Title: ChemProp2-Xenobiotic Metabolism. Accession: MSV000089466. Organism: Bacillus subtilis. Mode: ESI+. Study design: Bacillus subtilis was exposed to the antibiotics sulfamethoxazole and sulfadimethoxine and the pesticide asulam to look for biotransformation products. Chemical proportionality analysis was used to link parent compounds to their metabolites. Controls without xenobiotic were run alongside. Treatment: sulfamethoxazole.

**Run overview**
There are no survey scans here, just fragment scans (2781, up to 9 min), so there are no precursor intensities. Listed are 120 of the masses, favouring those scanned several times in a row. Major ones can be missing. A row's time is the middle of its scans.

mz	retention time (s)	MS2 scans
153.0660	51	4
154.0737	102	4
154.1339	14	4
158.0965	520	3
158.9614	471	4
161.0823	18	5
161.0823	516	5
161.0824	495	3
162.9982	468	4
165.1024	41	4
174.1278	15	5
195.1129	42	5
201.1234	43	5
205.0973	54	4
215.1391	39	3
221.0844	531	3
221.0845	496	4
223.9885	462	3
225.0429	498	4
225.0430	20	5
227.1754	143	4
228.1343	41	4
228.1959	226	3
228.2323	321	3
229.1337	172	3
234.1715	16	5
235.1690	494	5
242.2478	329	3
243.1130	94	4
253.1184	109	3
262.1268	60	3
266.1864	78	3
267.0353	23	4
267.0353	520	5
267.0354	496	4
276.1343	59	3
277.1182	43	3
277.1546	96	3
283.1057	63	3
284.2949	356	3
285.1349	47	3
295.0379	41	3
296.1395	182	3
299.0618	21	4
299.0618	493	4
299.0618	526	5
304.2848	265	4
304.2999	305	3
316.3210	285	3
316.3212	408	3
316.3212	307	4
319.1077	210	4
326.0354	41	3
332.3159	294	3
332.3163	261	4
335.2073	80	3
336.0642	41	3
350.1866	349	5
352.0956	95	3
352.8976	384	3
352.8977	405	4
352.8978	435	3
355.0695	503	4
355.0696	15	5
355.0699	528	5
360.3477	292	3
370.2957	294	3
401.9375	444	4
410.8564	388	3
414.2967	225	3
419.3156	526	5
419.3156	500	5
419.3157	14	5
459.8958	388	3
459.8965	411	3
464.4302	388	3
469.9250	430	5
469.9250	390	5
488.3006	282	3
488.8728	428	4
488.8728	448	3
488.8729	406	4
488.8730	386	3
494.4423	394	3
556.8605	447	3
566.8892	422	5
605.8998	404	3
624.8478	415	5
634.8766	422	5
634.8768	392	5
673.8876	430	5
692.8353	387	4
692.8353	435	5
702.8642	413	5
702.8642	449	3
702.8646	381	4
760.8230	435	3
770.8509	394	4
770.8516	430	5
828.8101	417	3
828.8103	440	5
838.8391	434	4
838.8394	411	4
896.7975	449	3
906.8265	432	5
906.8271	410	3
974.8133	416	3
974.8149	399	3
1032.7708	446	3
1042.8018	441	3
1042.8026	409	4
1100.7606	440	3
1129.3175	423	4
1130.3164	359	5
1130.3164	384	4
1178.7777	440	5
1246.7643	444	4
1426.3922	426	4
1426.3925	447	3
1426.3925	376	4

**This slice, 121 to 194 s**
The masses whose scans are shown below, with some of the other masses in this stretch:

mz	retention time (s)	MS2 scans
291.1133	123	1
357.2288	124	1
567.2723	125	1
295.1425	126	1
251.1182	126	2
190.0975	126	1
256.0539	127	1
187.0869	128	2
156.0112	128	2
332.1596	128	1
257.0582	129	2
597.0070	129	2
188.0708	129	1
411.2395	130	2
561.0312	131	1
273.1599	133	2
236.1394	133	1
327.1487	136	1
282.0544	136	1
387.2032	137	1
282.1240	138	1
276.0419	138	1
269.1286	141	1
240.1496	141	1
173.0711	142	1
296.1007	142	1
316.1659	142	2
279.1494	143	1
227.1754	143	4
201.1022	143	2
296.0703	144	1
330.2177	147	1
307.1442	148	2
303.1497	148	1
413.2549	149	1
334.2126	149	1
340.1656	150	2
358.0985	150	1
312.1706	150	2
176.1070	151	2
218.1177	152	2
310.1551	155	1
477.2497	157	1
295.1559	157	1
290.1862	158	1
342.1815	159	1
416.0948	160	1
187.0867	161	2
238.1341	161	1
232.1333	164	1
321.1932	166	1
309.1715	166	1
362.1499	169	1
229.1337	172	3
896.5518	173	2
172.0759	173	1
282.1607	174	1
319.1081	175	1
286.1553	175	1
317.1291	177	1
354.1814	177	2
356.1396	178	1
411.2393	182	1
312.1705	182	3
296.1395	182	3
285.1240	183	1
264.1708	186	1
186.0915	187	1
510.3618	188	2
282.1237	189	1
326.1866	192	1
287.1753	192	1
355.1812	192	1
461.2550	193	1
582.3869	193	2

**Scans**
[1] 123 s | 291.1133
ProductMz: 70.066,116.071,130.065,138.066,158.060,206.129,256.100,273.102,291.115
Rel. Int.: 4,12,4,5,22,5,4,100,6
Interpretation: C18H15N2O2+; most likely C18H14N2O2 as [M+H]+. No structure assigned. Confidence 0.96.
Peak formulas, by exact mass: 291.115 = precursor; 273.102 = C18H13N2O+ (loss of H2O); 158.060 = C10H8NO+; 130.065 = C9H8N+; 70.066 = C4H8N+

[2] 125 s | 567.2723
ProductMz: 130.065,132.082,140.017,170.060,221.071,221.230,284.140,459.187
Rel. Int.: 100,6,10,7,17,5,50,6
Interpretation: The ion is C32H35N6O4+. Confidence 1.00. Likely class: Carboxylic acids and derivatives.
Peak formulas, by exact mass: 284.140 = C16H18N3O2+; 221.071 = C14H9N2O+; 170.060 = C11H8NO+; 132.082 = C9H10N+; 130.065 = C9H8N+

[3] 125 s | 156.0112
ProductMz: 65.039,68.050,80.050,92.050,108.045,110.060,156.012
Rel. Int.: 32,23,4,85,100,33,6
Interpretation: The ion is C6H6NO2S+. Confidence 1.00. Likely class: Benzene and substituted derivatives. May be an in-source fragment.
Peak formulas, by exact mass: 156.012 = precursor; 108.045 = C6H6NO+ (loss of OS); 92.050 = C6H6N+ (loss of O2S); 80.050 = C5H6N+ (loss of CO2S); 68.050 = C4H6N+ (loss of C2O2S); 65.039 = C5H5+ (loss of CHNO2S)

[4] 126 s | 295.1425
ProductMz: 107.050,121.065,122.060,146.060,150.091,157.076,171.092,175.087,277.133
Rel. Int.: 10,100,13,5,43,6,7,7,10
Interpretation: Neutral losses: H2O to 277.133. Low-mass fragments fit 171.092 C11H11N2+, 157.076 C10H9N2+, 150.091 C9H12NO+, 122.060 C7H8NO+, 121.065 C8H9O+, 107.050 C7H7O+.

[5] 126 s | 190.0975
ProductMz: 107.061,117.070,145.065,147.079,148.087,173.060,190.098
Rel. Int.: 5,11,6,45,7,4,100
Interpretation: C10H12N3O+; most likely C10H11N3O as [M+H]+. No structure assigned. Confidence 0.99.
Peak formulas, by exact mass: 190.098 = precursor; 148.087 = C8H10N3+ (loss of C2H2O); 147.079 = C8H9N3+•; 117.070 = C9H9+ (loss of CH3N3O); 107.061 = C6H7N2+ (loss of C4H5NO)

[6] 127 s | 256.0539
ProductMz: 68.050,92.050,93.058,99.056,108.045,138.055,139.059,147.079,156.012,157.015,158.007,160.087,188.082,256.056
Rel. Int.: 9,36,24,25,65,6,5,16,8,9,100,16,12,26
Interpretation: Formula only (level 4): C13H9N3OS, [M+H]+.
Peak formulas, by exact mass: 256.056 = precursor; 108.045 = C6H6NO+; 92.050 = C6H6N+

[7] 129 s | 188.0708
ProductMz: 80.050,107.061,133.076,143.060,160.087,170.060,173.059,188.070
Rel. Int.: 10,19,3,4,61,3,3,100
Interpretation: Best ion formula, uncertain: C11H10NO2+. May be an in-source fragment.

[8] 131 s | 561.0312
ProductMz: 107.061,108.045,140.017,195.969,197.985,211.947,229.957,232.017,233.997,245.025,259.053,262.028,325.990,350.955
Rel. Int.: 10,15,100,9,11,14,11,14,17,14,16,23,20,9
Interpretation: Low-mass fragments fit 108.045 C6H6NO+, 107.061 C6H7N2+.

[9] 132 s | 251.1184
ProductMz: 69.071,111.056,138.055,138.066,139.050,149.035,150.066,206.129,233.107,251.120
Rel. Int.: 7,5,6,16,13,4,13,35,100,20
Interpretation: Neutral losses: H2O to 233.107.

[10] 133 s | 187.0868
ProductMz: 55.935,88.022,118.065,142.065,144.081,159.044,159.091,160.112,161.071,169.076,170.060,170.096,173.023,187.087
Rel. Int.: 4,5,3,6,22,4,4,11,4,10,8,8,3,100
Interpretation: Best ion formula, uncertain: C11H11N2O+. Confidence 0.82.
Peak formulas, by exact mass: 187.087 = precursor; 170.060 = C11H8NO+ (loss of NH3); 169.076 = C11H9N2+ (loss of H2O); 161.071 = C9H9N2O+ (loss of C2H2); 159.091 = C10H11N2+ (loss of CO); 144.081 = C10H10N+ (loss of HNCO); 142.065 = C10H8N+ (loss of CH3NO); 118.065 = C8H8N+ (loss of C3H3NO)
Candidates for C11H12N2O2 [M+H-H2O]+, with the chance of each: Tryptophan, NC(Cc1c[nH]c2ccccc12)C(=O)O (28%); none of these (72%)

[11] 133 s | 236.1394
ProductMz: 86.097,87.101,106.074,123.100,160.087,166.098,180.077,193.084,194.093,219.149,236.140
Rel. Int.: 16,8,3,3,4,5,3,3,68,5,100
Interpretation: The ion is C12H18N3O2+. Confidence 0.95.
Peak formulas, by exact mass: 236.140 = precursor; 194.093 = C9H12N3O2+ (loss of C3H6); 180.077 = C8H10N3O2+ (loss of C4H8); 166.098 = C8H12N3O+ (loss of C4H6O); 160.087 = C9H10N3+ (loss of C3H8O2); 86.097 = C5H12N+

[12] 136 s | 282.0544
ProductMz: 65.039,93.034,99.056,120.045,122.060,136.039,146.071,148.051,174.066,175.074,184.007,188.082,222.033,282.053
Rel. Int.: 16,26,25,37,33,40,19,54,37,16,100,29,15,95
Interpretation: Likely N-[4-[(5-methyl-1,2-oxazol-3-yl)sulfamoyl]phenyl]formamide, Cc1cc(NS(=O)(=O)c2ccc(NC=O)cc2)no1 (C11H11N3O4S, [M+H]+). Confidence 0.75. Likely class: Benzene and substituted derivatives.
Peak formulas, by exact mass: 282.053 = precursor; 222.033 = C9H8N3O2S+ (loss of C2H4O2); 188.082 = C10H10N3O+ (loss of CH2O3S); 184.007 = C7H6NO3S+ (piece *S(=O)(=O)c1ccc(NC=O)cc1); 175.074 = C9H9N3O+•; 174.066 = C9H8N3O+; 148.051 = C7H6N3O+; 146.071 = C8H8N3+; 136.039 = C7H6NO2+; 122.060 = C7H8NO+ (piece *c1ccc(NC=O)cc1); 120.045 = C7H6NO+ (piece *c1ccc(NC=O)cc1); 99.056 = C4H7N2O+ (piece *Nc1cc(C)on1); 93.034 = C6H5O+; 65.039 = C5H5+
Candidates for C11H11N3O4S [M+H]+, with the chance of each: N-[4-[(5-methyl-1,2-oxazol-3-yl)sulfamoyl]phenyl]formamide, Cc1cc(NS(=O)(=O)c2ccc(NC=O)cc2)no1 (75%); none of these (25%)

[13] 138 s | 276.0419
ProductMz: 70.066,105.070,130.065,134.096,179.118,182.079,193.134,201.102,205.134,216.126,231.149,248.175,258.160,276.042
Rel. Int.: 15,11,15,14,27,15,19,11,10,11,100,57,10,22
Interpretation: The ion is C10H11N3NaO3S+. This ion alone may not settle the call.

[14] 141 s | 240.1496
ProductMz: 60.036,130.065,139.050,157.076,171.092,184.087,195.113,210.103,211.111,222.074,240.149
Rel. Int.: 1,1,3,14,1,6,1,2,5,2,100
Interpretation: Best ion formula, uncertain: C15H18N3+. Confidence 0.83.
Peak formulas, by exact mass: 240.149 = precursor; 211.111 = C13H13N3+•; 210.103 = C13H12N3+ (loss of C2H6); 184.087 = C11H10N3+ (loss of C4H8); 171.092 = C11H11N2+ (loss of C4H7N); 157.076 = C10H9N2+ (loss of C5H9N); 130.065 = C9H8N+
Candidates for C15H17N3 [M+H]+, with the chance of each: CCC(C)c1ncc(-c2c[nH]c3ccccc23)[nH]1 (in silico) (13%); none of these (87%)

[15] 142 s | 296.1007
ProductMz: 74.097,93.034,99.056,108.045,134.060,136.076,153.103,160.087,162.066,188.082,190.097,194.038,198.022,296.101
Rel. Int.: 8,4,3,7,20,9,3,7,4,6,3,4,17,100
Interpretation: The ion is C14H15N3NaO3+. This ion alone may not settle the call. Confidence 0.97.
Peak formulas, by exact mass: 296.101 = precursor; 190.097 = C10H12N3O+; 188.082 = C10H10N3O+; 162.066 = C8H8N3O+; 160.087 = C9H10N3+; 153.103 = C8H13N2O+; 136.076 = C8H10NO+; 134.060 = C8H8NO+; 108.045 = C6H6NO+; 99.056 = C4H7N2O+; 93.034 = C6H5O+

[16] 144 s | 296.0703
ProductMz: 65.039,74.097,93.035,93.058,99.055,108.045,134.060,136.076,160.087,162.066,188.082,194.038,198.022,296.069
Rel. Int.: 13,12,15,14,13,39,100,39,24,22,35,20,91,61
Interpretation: Level 2: Acetyl-sulfamethoxazole | C12H13N3O4S | [M+H]+ | CC(=O)Nc1ccc(S(=O)(=O)Nc2cc(C)on2)cc1. Class: Benzene and substituted derivatives.
Peak formulas, by exact mass: 296.069 = precursor; 198.022 = C8H8NO3S+ (piece *S(=O)(=O)c1ccc(NC(C)=O)cc1); 194.038 = C8H8N3OS+; 188.082 = C10H10N3O+; 162.066 = C8H8N3O+; 160.087 = C9H10N3+; 136.076 = C8H10NO+ (piece *c1ccc(NC(C)=O)cc1); 134.060 = C8H8NO+ (piece *c1ccc(NC(C)=O)cc1); 108.045 = C6H6NO+; 99.055 = C4H7N2O+ (piece *Nc1cc(C)on1); 93.058 = C6H7N+•; 93.035 = C6H5O+; 65.039 = C5H5+

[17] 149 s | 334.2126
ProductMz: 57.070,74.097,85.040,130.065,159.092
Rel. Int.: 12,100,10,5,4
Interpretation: Best formula C18H27N3O3 as [M+H]+; not identified further.
Peak formulas, by exact mass: 159.092 = C10H11N2+; 130.065 = C9H8N+; 85.040 = C3H5N2O+; 74.097 = C4H12N+; 57.070 = C4H9+

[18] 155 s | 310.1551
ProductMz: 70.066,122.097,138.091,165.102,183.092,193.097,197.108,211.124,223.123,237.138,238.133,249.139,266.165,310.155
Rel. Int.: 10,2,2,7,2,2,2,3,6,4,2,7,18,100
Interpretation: C18H20N3O2+; most likely C18H19N3O2 as [M+H]+. No structure assigned. Confidence 0.91.
Peak formulas, by exact mass: 310.155 = precursor; 266.165 = C17H20N3+ (loss of CO2); 249.139 = C17H17N2+ (loss of CH3NO2); 238.133 = C15H16N3+ (loss of C3H4O2); 237.138 = C16H17N2+ (loss of C2H3NO2); 223.123 = C15H15N2+ (loss of C3H5NO2); 211.124 = C14H15N2+ (loss of C4H5NO2); 197.108 = C13H13N2+; 193.097 = C10H13N2O2+; 183.092 = C12H11N2+; 165.102 = C9H13N2O+; 138.091 = C8H12NO+; 122.097 = C8H12N+; 70.066 = C4H8N+

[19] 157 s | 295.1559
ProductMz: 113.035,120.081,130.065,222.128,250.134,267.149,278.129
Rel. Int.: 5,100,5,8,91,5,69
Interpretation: Level 4: C17H18N4O | [M+H]+.
Peak formulas, by exact mass: 278.129 = C17H16N3O+ (loss of NH3); 250.134 = C16H16N3+ (loss of CH3NO); 222.128 = C16H16N+ (loss of CH3N3O); 130.065 = C9H8N+; 120.081 = C8H10N+

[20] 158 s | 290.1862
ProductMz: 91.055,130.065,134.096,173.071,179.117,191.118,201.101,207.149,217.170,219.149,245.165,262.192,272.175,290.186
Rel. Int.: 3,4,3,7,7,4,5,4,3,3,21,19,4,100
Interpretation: The ion is C16H24N3O2+. Confidence 0.97.
Peak formulas, by exact mass: 290.186 = precursor; 272.175 = C16H22N3O+ (loss of H2O); 262.192 = C15H24N3O+ (loss of CO); 245.165 = C15H21N2O+ (loss of CH3NO); 219.149 = C13H19N2O+ (loss of C3H5NO); 217.170 = C14H21N2+ (loss of C2H3NO2); 207.149 = C12H19N2O+ (loss of C4H5NO); 191.118 = C11H15N2O+ (loss of C5H9NO); 173.071 = C10H9N2O+; 134.096 = C9H12N+; 130.065 = C9H8N+; 91.055 = C7H7+

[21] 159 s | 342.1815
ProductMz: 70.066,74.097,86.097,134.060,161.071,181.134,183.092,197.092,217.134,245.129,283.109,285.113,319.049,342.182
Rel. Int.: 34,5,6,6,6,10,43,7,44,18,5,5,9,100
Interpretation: C19H24N3O3+; most likely C19H23N3O3 as [M+H]+. No structure assigned. Confidence 0.81.
Peak formulas, by exact mass: 342.182 = precursor; 283.109 = C16H15N2O3+ (loss of C3H9N); 245.129 = C14H17N2O2+ (loss of C5H7NO); 217.134 = C13H17N2O+; 197.092 = C9H13N2O3+; 183.092 = C12H11N2+; 181.134 = C10H17N2O+; 161.071 = C9H9N2O+; 134.060 = C8H8NO+; 86.097 = C5H12N+; 74.097 = C4H12N+; 70.066 = C4H8N+

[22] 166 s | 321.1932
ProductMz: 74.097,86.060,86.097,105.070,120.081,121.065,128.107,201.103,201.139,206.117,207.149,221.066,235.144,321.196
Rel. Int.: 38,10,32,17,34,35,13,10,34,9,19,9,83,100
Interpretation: Low-mass fragments fit 128.107 C7H14NO+, 121.065 C8H9O+, 120.081 C8H10N+, 105.070 C8H9+, 86.060 C4H8NO+.

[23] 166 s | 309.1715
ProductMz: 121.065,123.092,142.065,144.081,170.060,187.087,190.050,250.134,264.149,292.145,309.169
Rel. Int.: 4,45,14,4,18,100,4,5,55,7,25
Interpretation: Best ion formula, uncertain: C18H21N4O+. Confidence 0.65.
Peak formulas, by exact mass: 309.169 = precursor; 292.145 = C18H18N3O+ (loss of NH3); 264.149 = C17H18N3+ (loss of CH3NO); 250.134 = C16H16N3+ (loss of C2H5NO); 187.087 = C11H11N2O+; 170.060 = C11H8NO+; 144.081 = C10H10N+; 142.065 = C10H8N+; 123.092 = C7H11N2+; 121.065 = C8H9O+

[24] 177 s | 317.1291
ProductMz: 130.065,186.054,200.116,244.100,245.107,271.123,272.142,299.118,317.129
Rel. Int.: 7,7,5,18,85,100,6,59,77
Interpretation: The ion is C20H17N2O2+. Confidence 0.99.
Peak formulas, by exact mass: 317.129 = precursor; 299.118 = C20H15N2O+ (loss of H2O); 271.123 = C19H15N2+ (loss of CH2O2); 245.107 = C17H13N2+ (loss of C3H4O2); 244.100 = C17H12N2+•; 186.054 = C11H8NO2+; 130.065 = C9H8N+

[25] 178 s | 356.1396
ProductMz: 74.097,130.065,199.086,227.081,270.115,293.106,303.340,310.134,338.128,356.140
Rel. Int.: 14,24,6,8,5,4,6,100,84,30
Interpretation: C22H18N3O2+; most likely C22H17N3O2 as [M+H]+. No structure assigned. Confidence 0.91.
Peak formulas, by exact mass: 356.140 = precursor; 310.134 = C21H16N3+ (loss of CH2O2); 227.081 = C13H11N2O2+; 130.065 = C9H8N+

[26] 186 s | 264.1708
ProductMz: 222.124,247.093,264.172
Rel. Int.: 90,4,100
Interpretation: The ion is C14H22N3O2+. Confidence 0.99.
Peak formulas, by exact mass: 264.172 = precursor; 222.124 = C11H16N3O2+ (loss of C3H6)

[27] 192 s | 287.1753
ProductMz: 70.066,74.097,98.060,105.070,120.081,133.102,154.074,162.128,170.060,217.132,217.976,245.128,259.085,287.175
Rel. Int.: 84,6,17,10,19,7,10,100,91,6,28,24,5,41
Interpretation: C17H23N2O2+; most likely C17H22N2O2 as [M+H]+. No structure assigned. Confidence 0.98. Likely class: Carboxylic acids and derivatives.
Peak formulas, by exact mass: 287.175 = precursor; 245.128 = C14H17N2O2+ (loss of C3H6); 170.060 = C11H8NO+; 162.128 = C11H16N+; 133.102 = C10H13+; 120.081 = C8H10N+; 105.070 = C8H9+; 98.060 = C5H8NO+; 74.097 = C4H12N+; 70.066 = C4H8N+
Candidates for C17H22N2O2 [M+H]+, with the chance of each: CC(C)c1ccc(CC2N=C(O)C3CCCN3C2=O)cc1 (in silico) (13%); none of these (87%)

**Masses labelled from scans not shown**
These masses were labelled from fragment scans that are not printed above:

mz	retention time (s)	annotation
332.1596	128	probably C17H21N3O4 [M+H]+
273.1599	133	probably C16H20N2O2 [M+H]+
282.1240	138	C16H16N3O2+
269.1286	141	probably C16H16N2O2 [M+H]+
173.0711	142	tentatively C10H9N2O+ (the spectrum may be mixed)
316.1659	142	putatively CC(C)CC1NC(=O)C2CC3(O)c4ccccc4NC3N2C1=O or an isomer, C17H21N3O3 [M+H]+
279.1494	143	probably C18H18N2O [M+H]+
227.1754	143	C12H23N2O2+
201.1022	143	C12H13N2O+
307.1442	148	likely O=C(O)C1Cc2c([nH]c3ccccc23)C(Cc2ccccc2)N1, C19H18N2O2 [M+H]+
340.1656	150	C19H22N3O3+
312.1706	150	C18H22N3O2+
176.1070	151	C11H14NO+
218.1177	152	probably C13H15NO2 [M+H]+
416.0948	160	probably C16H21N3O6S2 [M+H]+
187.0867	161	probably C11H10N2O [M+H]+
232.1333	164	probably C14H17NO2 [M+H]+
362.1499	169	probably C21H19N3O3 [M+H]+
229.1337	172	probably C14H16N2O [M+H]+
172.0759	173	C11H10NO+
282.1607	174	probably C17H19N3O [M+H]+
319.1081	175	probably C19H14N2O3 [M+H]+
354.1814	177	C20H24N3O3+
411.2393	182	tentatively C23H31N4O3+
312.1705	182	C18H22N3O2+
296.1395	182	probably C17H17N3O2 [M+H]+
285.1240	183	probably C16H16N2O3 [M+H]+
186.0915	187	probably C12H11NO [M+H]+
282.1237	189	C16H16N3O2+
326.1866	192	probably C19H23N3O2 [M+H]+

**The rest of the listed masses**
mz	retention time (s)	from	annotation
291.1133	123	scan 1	probably C18H14N2O2 [M+H]+
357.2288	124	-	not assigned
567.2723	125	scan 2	C32H35N6O4+
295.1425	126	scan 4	not assigned
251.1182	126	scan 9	not assigned
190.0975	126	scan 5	probably C10H11N3O [M+H]+
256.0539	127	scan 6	probably C13H9N3OS [M+H]+
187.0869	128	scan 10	tentatively C11H11N2O+
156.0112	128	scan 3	C6H6NO2S+
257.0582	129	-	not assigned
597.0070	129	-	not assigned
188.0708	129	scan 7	tentatively C11H10NO2+
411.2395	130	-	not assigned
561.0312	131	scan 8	not assigned
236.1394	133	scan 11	C12H18N3O2+
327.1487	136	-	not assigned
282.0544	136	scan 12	likely N-[4-[(5-methyl-1,2-oxazol-3-yl)sulfamoyl]phenyl]formamide, C11H11N3O4S [M+H]+
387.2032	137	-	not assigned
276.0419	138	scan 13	probably C10H11N3NaO3S+
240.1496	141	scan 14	tentatively C15H18N3+
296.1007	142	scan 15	probably C14H15N3NaO3+
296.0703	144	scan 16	putatively Acetyl-sulfamethoxazole, C12H13N3O4S [M+H]+
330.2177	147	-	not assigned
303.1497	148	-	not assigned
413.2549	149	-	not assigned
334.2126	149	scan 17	probably C18H27N3O3 [M+H]+
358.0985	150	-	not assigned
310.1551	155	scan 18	probably C18H19N3O2 [M+H]+
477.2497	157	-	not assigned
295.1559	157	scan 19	probably C17H18N4O [M+H]+
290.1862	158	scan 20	C16H24N3O2+
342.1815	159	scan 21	probably C19H23N3O3 [M+H]+
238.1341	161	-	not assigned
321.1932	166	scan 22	not assigned
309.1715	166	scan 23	tentatively C18H21N4O+
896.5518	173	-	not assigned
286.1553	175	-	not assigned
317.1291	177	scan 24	C20H17N2O2+
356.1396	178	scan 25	probably C22H17N3O2 [M+H]+
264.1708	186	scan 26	C14H22N3O2+
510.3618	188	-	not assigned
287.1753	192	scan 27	probably C17H22N2O2 [M+H]+
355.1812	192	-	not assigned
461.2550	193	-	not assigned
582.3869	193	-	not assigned